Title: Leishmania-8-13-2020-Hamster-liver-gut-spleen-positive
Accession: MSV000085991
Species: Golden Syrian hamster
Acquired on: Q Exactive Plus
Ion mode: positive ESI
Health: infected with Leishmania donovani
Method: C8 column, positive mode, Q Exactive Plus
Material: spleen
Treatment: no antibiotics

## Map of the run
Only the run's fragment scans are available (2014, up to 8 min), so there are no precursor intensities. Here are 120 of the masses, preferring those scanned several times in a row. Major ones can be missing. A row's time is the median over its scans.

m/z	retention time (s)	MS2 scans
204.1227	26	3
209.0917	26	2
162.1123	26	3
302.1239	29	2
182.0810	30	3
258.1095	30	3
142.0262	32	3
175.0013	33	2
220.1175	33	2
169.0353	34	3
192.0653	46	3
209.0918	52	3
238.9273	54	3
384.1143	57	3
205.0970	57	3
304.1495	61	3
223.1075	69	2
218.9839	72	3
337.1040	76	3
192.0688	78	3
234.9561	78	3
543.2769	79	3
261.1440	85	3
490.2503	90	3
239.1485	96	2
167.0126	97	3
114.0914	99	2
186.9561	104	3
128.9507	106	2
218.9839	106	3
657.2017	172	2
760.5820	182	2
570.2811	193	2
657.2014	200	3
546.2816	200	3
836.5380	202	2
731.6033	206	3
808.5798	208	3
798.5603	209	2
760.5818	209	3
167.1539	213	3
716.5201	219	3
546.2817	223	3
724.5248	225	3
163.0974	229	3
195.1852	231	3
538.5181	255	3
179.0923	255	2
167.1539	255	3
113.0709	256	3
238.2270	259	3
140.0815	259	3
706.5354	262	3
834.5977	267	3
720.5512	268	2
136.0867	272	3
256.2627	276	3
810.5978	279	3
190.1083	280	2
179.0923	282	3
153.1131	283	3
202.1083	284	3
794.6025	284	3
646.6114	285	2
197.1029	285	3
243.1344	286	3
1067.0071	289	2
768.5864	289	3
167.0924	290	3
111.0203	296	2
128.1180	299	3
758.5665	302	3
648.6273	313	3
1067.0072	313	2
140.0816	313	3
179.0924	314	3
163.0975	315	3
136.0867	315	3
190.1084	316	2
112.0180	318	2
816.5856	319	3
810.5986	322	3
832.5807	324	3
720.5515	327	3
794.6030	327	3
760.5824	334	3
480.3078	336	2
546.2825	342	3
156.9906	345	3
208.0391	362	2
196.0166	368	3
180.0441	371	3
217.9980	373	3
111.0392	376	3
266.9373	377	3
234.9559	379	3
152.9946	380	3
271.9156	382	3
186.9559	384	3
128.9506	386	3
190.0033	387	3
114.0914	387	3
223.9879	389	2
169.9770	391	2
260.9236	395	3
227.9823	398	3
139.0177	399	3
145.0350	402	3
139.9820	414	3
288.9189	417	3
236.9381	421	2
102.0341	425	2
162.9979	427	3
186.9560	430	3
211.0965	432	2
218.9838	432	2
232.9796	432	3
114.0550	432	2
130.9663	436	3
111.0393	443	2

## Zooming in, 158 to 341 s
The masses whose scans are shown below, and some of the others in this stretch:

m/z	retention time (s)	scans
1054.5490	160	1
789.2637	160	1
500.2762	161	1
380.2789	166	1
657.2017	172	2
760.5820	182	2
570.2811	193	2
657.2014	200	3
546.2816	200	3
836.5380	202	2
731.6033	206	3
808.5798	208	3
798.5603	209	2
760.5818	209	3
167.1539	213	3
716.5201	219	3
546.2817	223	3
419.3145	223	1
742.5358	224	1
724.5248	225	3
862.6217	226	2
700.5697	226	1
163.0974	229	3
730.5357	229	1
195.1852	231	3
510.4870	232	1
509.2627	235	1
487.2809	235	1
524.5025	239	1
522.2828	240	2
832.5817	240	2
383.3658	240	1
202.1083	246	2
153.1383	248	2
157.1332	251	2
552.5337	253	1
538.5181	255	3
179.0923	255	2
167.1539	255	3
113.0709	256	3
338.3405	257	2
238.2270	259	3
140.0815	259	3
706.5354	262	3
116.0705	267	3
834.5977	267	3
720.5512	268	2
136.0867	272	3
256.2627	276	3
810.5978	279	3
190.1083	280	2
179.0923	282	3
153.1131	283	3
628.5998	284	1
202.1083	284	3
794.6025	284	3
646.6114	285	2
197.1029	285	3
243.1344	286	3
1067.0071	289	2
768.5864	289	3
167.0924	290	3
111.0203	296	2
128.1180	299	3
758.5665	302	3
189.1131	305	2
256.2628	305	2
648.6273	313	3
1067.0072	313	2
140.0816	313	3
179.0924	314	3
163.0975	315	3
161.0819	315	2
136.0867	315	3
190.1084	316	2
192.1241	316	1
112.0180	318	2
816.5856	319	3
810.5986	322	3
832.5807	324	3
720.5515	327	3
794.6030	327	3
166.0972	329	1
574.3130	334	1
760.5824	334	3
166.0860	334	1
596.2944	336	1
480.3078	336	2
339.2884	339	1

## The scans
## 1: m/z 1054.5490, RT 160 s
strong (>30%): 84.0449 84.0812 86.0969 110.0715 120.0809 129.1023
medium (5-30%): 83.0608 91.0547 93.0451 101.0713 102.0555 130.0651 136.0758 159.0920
By mass alone: 159.0920 C10H11N2+, 130.0651 C9H8N+, 120.0809 C8H10N+, 110.0715 C5H8N3+, 102.0555 C4H8NO2+, 101.0713 C4H9N2O+, 93.0451 C5H5N2+, 91.0547 C7H7+, 86.0969 C5H12N+, 84.0812 C5H10N+, 84.0449 C4H6NO+, 83.0608 C4H7N2+. Possible markers: 120.0809 (phenylalanine immonium), 110.0715 (histidine immonium), 84.0812 (lysine or pipecolate immonium). No formula scored well. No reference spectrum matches.

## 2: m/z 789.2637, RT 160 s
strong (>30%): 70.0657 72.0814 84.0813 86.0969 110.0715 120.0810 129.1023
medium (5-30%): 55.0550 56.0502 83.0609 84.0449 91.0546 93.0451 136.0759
By mass alone: 120.0810 C8H10N+, 110.0715 C5H8N3+, 93.0451 C5H5N2+, 91.0546 C7H7+, 86.0969 C5H12N+, 84.0813 C5H10N+, 84.0449 C4H6NO+, 83.0609 C4H7N2+, 72.0814 C4H10N+, 70.0657 C4H8N+, 56.0502 C3H6N+, 55.0550 C4H7+. Possible markers: 120.0810 (phenylalanine immonium), 110.0715 (histidine immonium), 84.0813 (lysine or pipecolate immonium). No formula scored well. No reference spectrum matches.

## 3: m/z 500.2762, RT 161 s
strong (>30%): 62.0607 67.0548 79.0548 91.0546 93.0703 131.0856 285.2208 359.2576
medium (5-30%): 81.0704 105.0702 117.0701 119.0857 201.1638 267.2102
Probably LPE 20:5, C25H42NO7P, as [M+H]+. Confidence 0.84.
Fragment ions: 62.0607 C2H8NO+; 67.0548 C5H7+; 79.0548 C6H7+; 81.0704 C6H9+; 91.0546 C7H7+; 93.0703 C7H9+; 105.0702 C8H9+; 117.0701 C9H9+; 119.0857 C9H11+; 131.0856 C10H11+; 201.1638 C15H21+; 285.2208 C20H29O+; 359.2576 C23H35O3+

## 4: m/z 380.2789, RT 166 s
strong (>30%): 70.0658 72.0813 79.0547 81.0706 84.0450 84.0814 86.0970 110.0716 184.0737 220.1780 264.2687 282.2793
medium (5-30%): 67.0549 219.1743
By mass alone: 86.0970 C5H12N+, 84.0814 C5H10N+, 84.0450 C4H6NO+, 81.0706 C6H9+, 79.0547 C6H7+, 72.0813 C4H10N+, 70.0658 C4H8N+, 67.0549 C5H7+. Possible markers: 84.0814 (lysine or pipecolate immonium), 84.0450 (glutamate or glutamine fragment), 70.0658 (proline immonium). No formula scored well. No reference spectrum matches.

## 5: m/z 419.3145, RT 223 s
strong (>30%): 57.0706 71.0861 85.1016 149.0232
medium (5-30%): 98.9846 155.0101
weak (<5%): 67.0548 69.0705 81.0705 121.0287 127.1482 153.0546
Ion C26H43O4+; neutral C26H42O4, RDBE 6; structure open.
Fragment ions: 57.0706 C4H9+; 71.0861 C5H11+; 85.1016 C6H13+; 121.0287 C7H5O2+; 149.0232 C8H5O3+; 153.0546 C8H9O3+

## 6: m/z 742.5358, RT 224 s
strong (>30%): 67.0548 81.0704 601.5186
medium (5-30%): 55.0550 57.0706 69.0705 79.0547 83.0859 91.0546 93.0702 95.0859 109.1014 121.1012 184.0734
Composition C41H77NO8P+; not identified further. Confidence 1.00. Class: Glycerophospholipids.
Fragment ions: 55.0550 C4H7+; 57.0706 C4H9+; 67.0548 C5H7+; 69.0705 C5H9+; 79.0547 C6H7+; 81.0704 C6H9+; 83.0859 C6H11+; 91.0546 C7H7+; 93.0702 C7H9+; 95.0859 C7H11+; 109.1014 C8H13+; 121.1012 C9H13+; 184.0734 C5H15NO4P+; 601.5186 C39H69O4+

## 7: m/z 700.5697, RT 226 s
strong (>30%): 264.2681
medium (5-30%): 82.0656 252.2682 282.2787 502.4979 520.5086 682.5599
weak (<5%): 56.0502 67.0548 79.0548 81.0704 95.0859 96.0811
Fragments are those of a hexosylceramide. Mass fits HexCer 18:1;O2/16:0, C40H77NO8, as [M+H]+.
Fragment ions: 67.0548 C5H7+; 82.0656 C5H8N+; 252.2682 C17H34N+; 264.2681 C18H34N+; 282.2787 C18H36NO+; 502.4979 C34H64NO+; 520.5086 C34H66NO2+; 682.5599 C40H76NO7+ (loss of H2O)

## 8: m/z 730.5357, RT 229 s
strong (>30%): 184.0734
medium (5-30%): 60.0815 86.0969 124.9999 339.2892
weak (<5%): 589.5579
phosphatidylcholine; PC 32:2; C40H76NO8P; [M+H]+.
Fragment ions: 60.0815 C3H10N+; 86.0969 C5H12N+; 124.9999 C2H6O4P+; 184.0734 C5H15NO4P+; 339.2892 C21H39O3+

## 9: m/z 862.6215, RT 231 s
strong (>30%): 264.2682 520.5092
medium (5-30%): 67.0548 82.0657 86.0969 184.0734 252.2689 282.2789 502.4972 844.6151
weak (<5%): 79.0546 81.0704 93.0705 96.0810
Tentative: Hex2Cer 18:1;O2/16:0 (C46H87NO13, [M+H]+).
Fragment ions: 252.2689 C17H34N+; 264.2682 C18H34N+; 282.2789 C18H36NO+; 502.4972 C34H64NO+; 520.5092 C34H66NO2+; 844.6151 C46H86NO12+ (loss of H2O)

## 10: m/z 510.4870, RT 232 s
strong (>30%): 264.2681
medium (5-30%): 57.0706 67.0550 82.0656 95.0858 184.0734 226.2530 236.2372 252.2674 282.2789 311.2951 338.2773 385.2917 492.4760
Lipid: Cer 18:1;O2/14:0 (C32H63NO3, [M+H]+).
Fragment ions: 57.0706 C4H9+; 67.0550 C5H7+; 82.0656 C5H8N+; 95.0858 C7H11+; 226.2530 C15H32N+; 236.2372 C16H30N+; 264.2681 C18H34N+; 282.2789 C18H36NO+; 311.2951 C20H39O2+

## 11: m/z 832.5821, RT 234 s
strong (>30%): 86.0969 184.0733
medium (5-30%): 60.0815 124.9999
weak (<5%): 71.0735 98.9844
PC 40:7, C48H82NO8P, [M+H]+; phosphatidylcholine by its class-specific fragments.
Fragment ions: 60.0815 C3H10N+; 86.0969 C5H12N+; 124.9999 C2H6O4P+; 184.0733 C5H15NO4P+

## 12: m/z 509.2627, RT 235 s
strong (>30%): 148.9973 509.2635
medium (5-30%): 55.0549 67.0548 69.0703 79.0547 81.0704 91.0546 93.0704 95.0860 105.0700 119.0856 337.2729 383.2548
Ion C25H43NaO7P+, likely [M+Na]+ of C25H43O7P; structure open. Confidence 0.92. Class: Glycerophospholipids. This ion alone may not settle the call.
Fragment ions: 55.0549 C4H7+; 67.0548 C5H7+; 69.0703 C5H9+; 79.0547 C6H7+; 81.0704 C6H9+; 91.0546 C7H7+; 93.0704 C7H9+; 95.0860 C7H11+; 105.0700 C8H9+; 119.0856 C9H11+; 148.9973 C2H7NaO4P+; 509.2635 C25H43NaO7P+ precursor

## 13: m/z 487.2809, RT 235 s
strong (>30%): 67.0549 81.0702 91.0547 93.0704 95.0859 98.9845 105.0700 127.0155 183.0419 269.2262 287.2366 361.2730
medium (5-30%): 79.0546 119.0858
Elutes with scan 12, and the two masses fit one molecule, C25H43O7P, as [M+Na]+ there and [M+H]+ here. So this ion is probably C25H44O7P+.
Candidates for C25H43O7P [M+H]+, with the chance of each: CCCCCC=CCC=CCC=CCC=CCCCC(=O)OCC(O)COP(=O)(O)OCC (in silico) 0.17; CCCCCC=CCC=CCC=CCC=CCCCC(=O)OC(CO)COP(=O)(O)OCC (in silico) 0.04; none of these 0.79
Fragment ions: 67.0549 C5H7+; 79.0546 C6H7+; 81.0702 C6H9+; 91.0547 C7H7+; 93.0704 C7H9+; 95.0859 C7H11+; 98.9845 H4O4P+; 105.0700 C8H9+; 119.0858 C9H11+; 127.0155 C2H8O4P+; 183.0419 C5H12O5P+; 269.2262 C20H29+; 287.2366 C20H31O+; 361.2730 C23H37O3+

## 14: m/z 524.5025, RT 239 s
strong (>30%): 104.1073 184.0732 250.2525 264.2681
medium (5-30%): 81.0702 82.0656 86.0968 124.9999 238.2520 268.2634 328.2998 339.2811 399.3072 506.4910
Lipid: Cer 33:1;O2 (C33H65NO3, [M+H]+). Only the total of carbons and double bonds is known.
Fragment ions: 81.0702 C6H9+; 82.0656 C5H8N+; 250.2525 C17H32N+; 264.2681 C18H34N+; 268.2634 C17H34NO+

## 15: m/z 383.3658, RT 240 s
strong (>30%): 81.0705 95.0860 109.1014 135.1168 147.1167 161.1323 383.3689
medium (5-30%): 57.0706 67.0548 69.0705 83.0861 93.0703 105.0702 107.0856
Composition C28H47+; not identified further. Confidence 1.00. Class: Steroids and steroid derivatives.
Candidates, with the chance of each: Campesterol, CC(C)C(C)CCC(C)C1CCC2C3CC=C4CC(O)CCC4(C)C3CCC12C as [M+H-H2O]+ 0.26; 6alpha-hydroxycampestanol, CC(C)C(C)CCC(C)C1CCC2C3CC(O)C4CC(O)CCC4(C)C3CCC12C as [M+H-2H2O]+ 0.04; none of these 0.70
Fragment ions: 57.0706 C4H9+; 67.0548 C5H7+; 69.0705 C5H9+; 81.0705 C6H9+; 83.0861 C6H11+; 93.0703 C7H9+; 95.0860 C7H11+; 105.0702 C8H9+; 107.0856 C8H11+; 109.1014 C8H13+; 135.1168 C10H15+; 147.1167 C11H15+; 161.1323 C12H17+; 383.3689 C28H47+ precursor

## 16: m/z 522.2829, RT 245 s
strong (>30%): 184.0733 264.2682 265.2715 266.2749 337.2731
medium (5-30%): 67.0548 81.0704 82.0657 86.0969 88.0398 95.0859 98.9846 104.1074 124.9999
Best ion formula, uncertain: C24H45NO9P+. Confidence 0.84. Class: Glycerophospholipids. This scan alone may not settle the call.
Fragment ions: 67.0548 C5H7+; 81.0704 C6H9+; 82.0657 C5H8N+; 86.0969 C5H12N+; 88.0398 C3H6NO2+; 95.0859 C7H11+; 98.9846 H4O4P+; 104.1074 C5H14NO+; 124.9999 C2H6O4P+; 184.0733 C5H15NO4P+; 264.2682 C18H34N+; 337.2731 C21H37O3+

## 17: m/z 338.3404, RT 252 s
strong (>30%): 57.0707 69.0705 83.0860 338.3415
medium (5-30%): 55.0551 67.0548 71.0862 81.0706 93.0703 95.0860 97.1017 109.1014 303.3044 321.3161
Ion C22H44NO+, likely [M+H]+ of C22H43NO; structure open. Confidence 0.88. Class: Fatty Acyls.
Fragment ions: 55.0551 C4H7+; 57.0707 C4H9+; 67.0548 C5H7+; 69.0705 C5H9+; 71.0862 C5H11+; 81.0706 C6H9+; 83.0860 C6H11+; 93.0703 C7H9+; 95.0860 C7H11+; 97.1017 C7H13+; 109.1014 C8H13+; 303.3044 C22H39+ (loss of H2O + NH3); 321.3161 C22H41O+ (loss of NH3); 338.3415 C22H44NO+ precursor

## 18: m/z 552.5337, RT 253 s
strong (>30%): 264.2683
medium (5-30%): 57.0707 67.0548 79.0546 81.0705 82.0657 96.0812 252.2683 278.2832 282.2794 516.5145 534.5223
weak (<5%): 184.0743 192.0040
Level 3: Cer 18:1;O2/17:0 | C35H69NO3 | [M+H]+.
Fragment ions: 57.0707 C4H9+; 67.0548 C5H7+; 79.0546 C6H7+; 81.0705 C6H9+; 82.0657 C5H8N+; 96.0812 C6H10N+; 252.2683 C17H34N+; 264.2683 C18H34N+; 282.2794 C18H36NO+; 516.5145 C35H66NO+ (loss of 2 H2O)

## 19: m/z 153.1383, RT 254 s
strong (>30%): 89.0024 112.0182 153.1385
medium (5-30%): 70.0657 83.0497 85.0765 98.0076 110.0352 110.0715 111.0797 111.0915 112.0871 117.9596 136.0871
Composition C9H17N2+; not identified further. This ion alone may not settle the call. Some main peaks are unassigned, so the spectrum may be mixed.

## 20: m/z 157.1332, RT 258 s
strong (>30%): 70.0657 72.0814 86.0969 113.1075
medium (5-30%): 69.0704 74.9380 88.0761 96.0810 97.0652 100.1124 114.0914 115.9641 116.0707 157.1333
Composition C8H17N2O+; not identified further. Confidence 0.99.
Fragment ions: 69.0704 C5H9+ (loss of C3H8N2O); 70.0657 C4H8N+ (loss of C4H9NO); 72.0814 C4H10N+ (loss of C4H7NO); 86.0969 C5H12N+ (loss of C3H5NO); 88.0761 C4H10NO+ (loss of C4H7N); 96.0810 C6H10N+ (loss of C2H7NO); 97.0652 C6H9O+ (loss of C2H8N2); 100.1124 C6H14N+ (loss of C2H3NO); 113.1075 C6H13N2+ (loss of C2H4O); 114.0914 C6H12NO+ (loss of C2H5N); 157.1333 C8H17N2O+ precursor

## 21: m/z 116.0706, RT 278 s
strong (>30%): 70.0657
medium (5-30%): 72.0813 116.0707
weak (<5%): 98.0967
Proline, O=C(O)C1CCCN1; C5H9NO2, [M+H]+. No standard was run. Confidence 0.96. Class: Carboxylic acids and derivatives.
Candidates for C5H9NO2 [M+H]+, with the chance of each: Proline, O=C(O)C1CCCN1 0.96; none of these 0.04
Fragment ions: 70.0657 C4H8N+ pyrrolinium (proline/pyrrolidine immonium); 72.0813 C4H10N+ (loss of CO2); 116.0707 C5H10NO2+ precursor

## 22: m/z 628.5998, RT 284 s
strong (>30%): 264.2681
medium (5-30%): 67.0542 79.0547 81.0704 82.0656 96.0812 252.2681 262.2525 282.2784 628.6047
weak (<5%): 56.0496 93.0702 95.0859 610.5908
Level 3: Cer 18:1;O2/24:2 | C42H79NO3 | [M+H-H2O]+. Double-bond positions are not determined.
Fragment ions: 56.0496 C3H6N+; 67.0542 C5H7+; 79.0547 C6H7+; 81.0704 C6H9+; 82.0656 C5H8N+; 93.0702 C7H9+; 95.0859 C7H11+; 96.0812 C6H10N+; 252.2681 C17H34N+; 262.2525 C18H32N+; 264.2681 C18H34N+; 282.2784 C18H36NO+; 628.6047 C42H78NO2+ precursor

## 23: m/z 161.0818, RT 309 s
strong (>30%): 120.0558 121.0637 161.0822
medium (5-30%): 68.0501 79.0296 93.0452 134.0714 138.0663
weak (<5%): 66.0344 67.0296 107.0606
Composition C8H9N4+; not identified further. Confidence 1.00.
Fragment ions: 66.0344 C4H4N+ (loss of C4H5N3); 68.0501 C4H6N+ (loss of C4H3N3); 79.0296 C4H3N2+ (loss of C4H6N2); 93.0452 C5H5N2+ (loss of C3H4N2); 107.0606 C6H7N2+ (loss of C2H2N2); 120.0558 C6H6N3+ (loss of C2H3N); 121.0637 C6H7N3+•; 134.0714 C7H8N3+ (loss of HCN); 161.0822 C8H9N4+ precursor

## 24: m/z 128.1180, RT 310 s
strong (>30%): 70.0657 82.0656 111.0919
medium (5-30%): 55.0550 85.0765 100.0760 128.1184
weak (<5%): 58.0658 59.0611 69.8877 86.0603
Ion C6H14N3+, likely [M+H]+ of C6H13N3; structure open. Confidence 0.89.
Candidates for C6H13N3 [M+H]+, with the chance of each: 2-(2-methyl-4,5-dihydroimidazol-1-yl)ethanamine, CC1=NCCN1CCN 0.23; (2-methyl-1,4,5,6-tetrahydropyrimidin-6-yl)methanamine, CC1=NCCC(CN)N1 0.06; 2,6-dimethyl-1,4,5,6-tetrahydropyrimidin-4-amine, CC1=NC(N)CC(C)N1 0.04; none of these 0.67
Fragment ions: 55.0550 C4H7+ (loss of C2H7N3); 59.0611 C2H7N2+ (loss of C4H7N); 70.0657 C4H8N+ (loss of C2H6N2); 82.0656 C5H8N+ (loss of CH6N2); 85.0765 C4H9N2+ (loss of C2H5N); 111.0919 C6H11N2+ (loss of NH3); 128.1184 C6H14N3+ precursor

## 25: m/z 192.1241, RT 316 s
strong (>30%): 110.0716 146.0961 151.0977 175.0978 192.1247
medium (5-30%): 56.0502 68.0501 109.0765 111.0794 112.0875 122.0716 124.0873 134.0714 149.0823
Composition C9H14N5+; not identified further. Confidence 1.00.
Fragment ions: 56.0502 C3H6N+; 68.0501 C4H6N+; 109.0765 C6H9N2+ (loss of C3H5N3); 110.0716 C5H8N3+ (loss of C4H6N2); 112.0875 C5H10N3+ (loss of C4H4N2); 122.0716 C6H8N3+ (loss of C3H6N2); 124.0873 C6H10N3+ (loss of C3H4N2); 134.0714 C7H8N3+ (loss of C2H6N2); 149.0823 C7H9N4+ (loss of C2H5N); 151.0977 C7H11N4+ (loss of C2H3N); 175.0978 C9H11N4+ (loss of NH3); 192.1247 C9H14N5+ precursor

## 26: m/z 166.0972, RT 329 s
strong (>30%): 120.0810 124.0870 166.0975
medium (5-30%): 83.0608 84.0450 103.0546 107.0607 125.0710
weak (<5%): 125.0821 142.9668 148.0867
Composition C8H12N3O+; not identified further. Confidence 0.94.
Fragment ions: 83.0608 C4H7N2+ (loss of C4H5NO); 84.0450 C4H6NO+ (loss of C4H6N2); 107.0607 C6H7N2+ (loss of C2H5NO); 124.0870 C6H10N3+ (loss of C2H2O); 125.0710 C6H9N2O+ (loss of C2H3N); 166.0975 C8H12N3O+ precursor

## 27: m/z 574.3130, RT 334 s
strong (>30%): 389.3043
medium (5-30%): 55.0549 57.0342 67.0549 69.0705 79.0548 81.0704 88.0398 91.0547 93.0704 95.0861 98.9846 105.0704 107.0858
Composition C28H49NO9P+; not identified further. Confidence 0.99. Class: Glycerophospholipids.
Fragment ions: 55.0549 C4H7+; 57.0342 C3H5O+; 67.0549 C5H7+; 69.0705 C5H9+; 79.0548 C6H7+; 81.0704 C6H9+; 88.0398 C3H6NO2+; 91.0547 C7H7+; 93.0704 C7H9+; 95.0861 C7H11+; 98.9846 H4O4P+; 105.0704 C8H9+; 107.0858 C8H11+; 389.3043 C25H41O3+

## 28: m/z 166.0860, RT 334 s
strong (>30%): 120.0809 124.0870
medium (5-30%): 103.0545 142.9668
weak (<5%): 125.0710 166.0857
Phenylalanine, NC(Cc1ccccc1)C(=O)O; C9H11NO2, [M+H]+. No standard was run. Confidence 0.90.
Candidates for C9H11NO2 [M+H]+, with the chance of each: Phenylalanine, NC(Cc1ccccc1)C(=O)O 0.90; none of these 0.10
Fragment ions: 103.0545 C8H7+ (loss of CH5NO2); 120.0809 C8H10N+ phenylalanine immonium; 166.0857 C9H12NO2+ precursor

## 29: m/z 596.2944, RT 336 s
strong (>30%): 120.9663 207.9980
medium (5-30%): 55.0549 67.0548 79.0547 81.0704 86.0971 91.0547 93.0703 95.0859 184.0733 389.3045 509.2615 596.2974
Tentatively the lipid LPS 22:4 (C28H48NO9P, [M+Na]+). Confidence 0.57.
Fragment ions: 55.0549 C4H7+; 67.0548 C5H7+; 79.0547 C6H7+; 81.0704 C6H9+; 86.0971 C5H12N+; 91.0547 C7H7+; 93.0703 C7H9+; 95.0859 C7H11+; 207.9980 C3H8NNaO6P+; 596.2974 C28H48NNaO9P+ precursor

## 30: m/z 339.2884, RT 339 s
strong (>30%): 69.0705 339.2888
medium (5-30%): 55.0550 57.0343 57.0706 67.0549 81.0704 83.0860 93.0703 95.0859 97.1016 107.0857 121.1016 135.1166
Composition C21H39O3+; not identified further. Confidence 1.00. Class: Glycerolipids. May be an in-source fragment.
Fragment ions: 55.0550 C4H7+; 57.0343 C3H5O+; 57.0706 C4H9+; 67.0549 C5H7+; 69.0705 C5H9+; 81.0704 C6H9+; 83.0860 C6H11+; 93.0703 C7H9+; 95.0859 C7H11+; 97.1016 C7H13+; 107.0857 C8H11+; 121.1016 C9H13+; 135.1166 C10H15+; 339.2888 C21H39O3+ precursor

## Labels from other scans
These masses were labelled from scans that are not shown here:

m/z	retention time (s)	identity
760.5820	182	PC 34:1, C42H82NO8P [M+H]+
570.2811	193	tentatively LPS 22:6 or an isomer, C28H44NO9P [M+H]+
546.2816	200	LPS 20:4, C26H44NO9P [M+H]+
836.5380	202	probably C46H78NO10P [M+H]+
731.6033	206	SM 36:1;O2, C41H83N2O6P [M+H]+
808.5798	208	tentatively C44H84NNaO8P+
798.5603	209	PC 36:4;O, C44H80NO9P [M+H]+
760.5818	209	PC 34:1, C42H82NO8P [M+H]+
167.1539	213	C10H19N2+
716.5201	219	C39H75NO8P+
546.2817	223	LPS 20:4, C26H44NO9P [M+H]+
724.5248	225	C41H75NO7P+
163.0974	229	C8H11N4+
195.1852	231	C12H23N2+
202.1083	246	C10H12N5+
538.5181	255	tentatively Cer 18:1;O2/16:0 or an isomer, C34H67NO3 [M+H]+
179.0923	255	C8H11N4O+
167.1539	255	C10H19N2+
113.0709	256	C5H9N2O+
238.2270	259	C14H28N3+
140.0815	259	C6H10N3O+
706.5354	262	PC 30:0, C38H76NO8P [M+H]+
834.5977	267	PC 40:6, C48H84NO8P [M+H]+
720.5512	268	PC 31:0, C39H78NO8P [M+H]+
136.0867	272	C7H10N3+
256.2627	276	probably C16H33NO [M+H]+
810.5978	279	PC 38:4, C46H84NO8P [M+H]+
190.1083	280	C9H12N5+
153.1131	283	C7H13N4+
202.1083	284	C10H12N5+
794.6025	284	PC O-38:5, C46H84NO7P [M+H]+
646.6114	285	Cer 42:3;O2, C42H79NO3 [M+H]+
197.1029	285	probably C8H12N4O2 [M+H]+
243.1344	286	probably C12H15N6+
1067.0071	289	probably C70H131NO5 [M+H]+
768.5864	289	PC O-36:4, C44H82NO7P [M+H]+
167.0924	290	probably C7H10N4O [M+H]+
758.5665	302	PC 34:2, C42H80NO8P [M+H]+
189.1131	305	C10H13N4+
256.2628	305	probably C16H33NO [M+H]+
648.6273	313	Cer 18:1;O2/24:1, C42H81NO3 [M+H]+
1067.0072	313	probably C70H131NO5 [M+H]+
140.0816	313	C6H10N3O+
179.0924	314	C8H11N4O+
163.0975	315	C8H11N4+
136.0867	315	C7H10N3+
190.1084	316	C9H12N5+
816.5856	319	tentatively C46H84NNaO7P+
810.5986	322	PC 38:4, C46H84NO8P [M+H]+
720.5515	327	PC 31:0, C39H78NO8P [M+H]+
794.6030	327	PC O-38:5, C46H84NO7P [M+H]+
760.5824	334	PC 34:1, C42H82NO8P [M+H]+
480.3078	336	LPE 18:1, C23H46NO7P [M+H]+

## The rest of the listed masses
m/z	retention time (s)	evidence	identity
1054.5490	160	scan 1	not assigned
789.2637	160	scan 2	not assigned
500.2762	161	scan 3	likely LPE 20:5, C25H42NO7P [M+H]+
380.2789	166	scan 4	not assigned
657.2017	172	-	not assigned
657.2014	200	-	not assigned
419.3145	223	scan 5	C26H43O4+
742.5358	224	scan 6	C41H77NO8P+
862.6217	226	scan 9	tentatively Hex2Cer 18:1;O2/16:0 or an isomer, C46H87NO13 [M+H]+
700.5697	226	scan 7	HexCer 18:1;O2/16:0, C40H77NO8 [M+H]+
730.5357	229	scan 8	PC 32:2, C40H76NO8P [M+H]+
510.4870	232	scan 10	Cer 18:1;O2/14:0, C32H63NO3 [M+H]+
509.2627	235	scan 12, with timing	probably [M+Na]+ of the molecule that gives 487.2809 (C25H43O7P)
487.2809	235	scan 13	probably C25H43O7P [M+H]+
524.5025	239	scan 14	Cer 33:1;O2, C33H65NO3 [M+H]+
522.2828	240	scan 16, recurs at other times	tentatively C24H45NO9P+ (perhaps background, or a peak's tail)
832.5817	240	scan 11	PC 40:7, C48H82NO8P [M+H]+
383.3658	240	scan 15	C28H47+
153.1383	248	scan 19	probably C9H17N2+ (the spectrum may be mixed)
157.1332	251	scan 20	C8H17N2O+
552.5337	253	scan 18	Cer 18:1;O2/17:0, C35H69NO3 [M+H]+
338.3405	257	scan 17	probably C22H43NO [M+H]+
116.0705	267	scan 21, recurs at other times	Proline, C5H9NO2 [M+H]+ (perhaps background, or a peak's tail)
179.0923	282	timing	probably [M+H-H2O]+ of the molecule that gives 197.1029 (C8H12N4O2)
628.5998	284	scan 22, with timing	probably [M+H-H2O]+ of the molecule that gives 646.6114 (Cer 42:3;O2)
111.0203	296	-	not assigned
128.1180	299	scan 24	probably C6H13N3 [M+H]+
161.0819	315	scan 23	C8H9N4+
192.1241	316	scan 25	C9H14N5+
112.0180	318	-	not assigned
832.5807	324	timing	probably [M+Na]+ of the molecule that gives 810.5986 (PC 38:4)
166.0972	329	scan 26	C8H12N3O+
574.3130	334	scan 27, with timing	probably [M+H]+ of the molecule that gives 596.2944 (tentatively LPS 22:4)
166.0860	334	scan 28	Phenylalanine, C9H11NO2 [M+H]+
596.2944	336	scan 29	tentatively LPS 22:4, C28H48NO9P [M+Na]+
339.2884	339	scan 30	C21H39O3+

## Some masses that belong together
- At 235 s, 2 masses probably come from one molecule, C25H43O7P: 487.2809 [M+H]+ and 509.2627 [M+Na]+.
- At 285 s, 2 masses probably come from one molecule, Cer 42:3;O2 (C42H79NO3): 646.6114 [M+H]+ and 628.5998 [M+H-H2O]+.
- At 285 s, 2 masses probably come from one molecule, C8H12N4O2: 197.1029 [M+H]+ and 179.0923 [M+H-H2O]+.
- At 322 s, 2 masses probably come from one molecule, PC 38:4 (C46H84NO8P): 810.5986 [M+H]+ and 832.5807 [M+Na]+.
- At 336 s, 2 masses probably come from one molecule, tentatively LPS 22:4 (C28H48NO9P): 596.2944 [M+Na]+ and 574.3130 [M+H]+.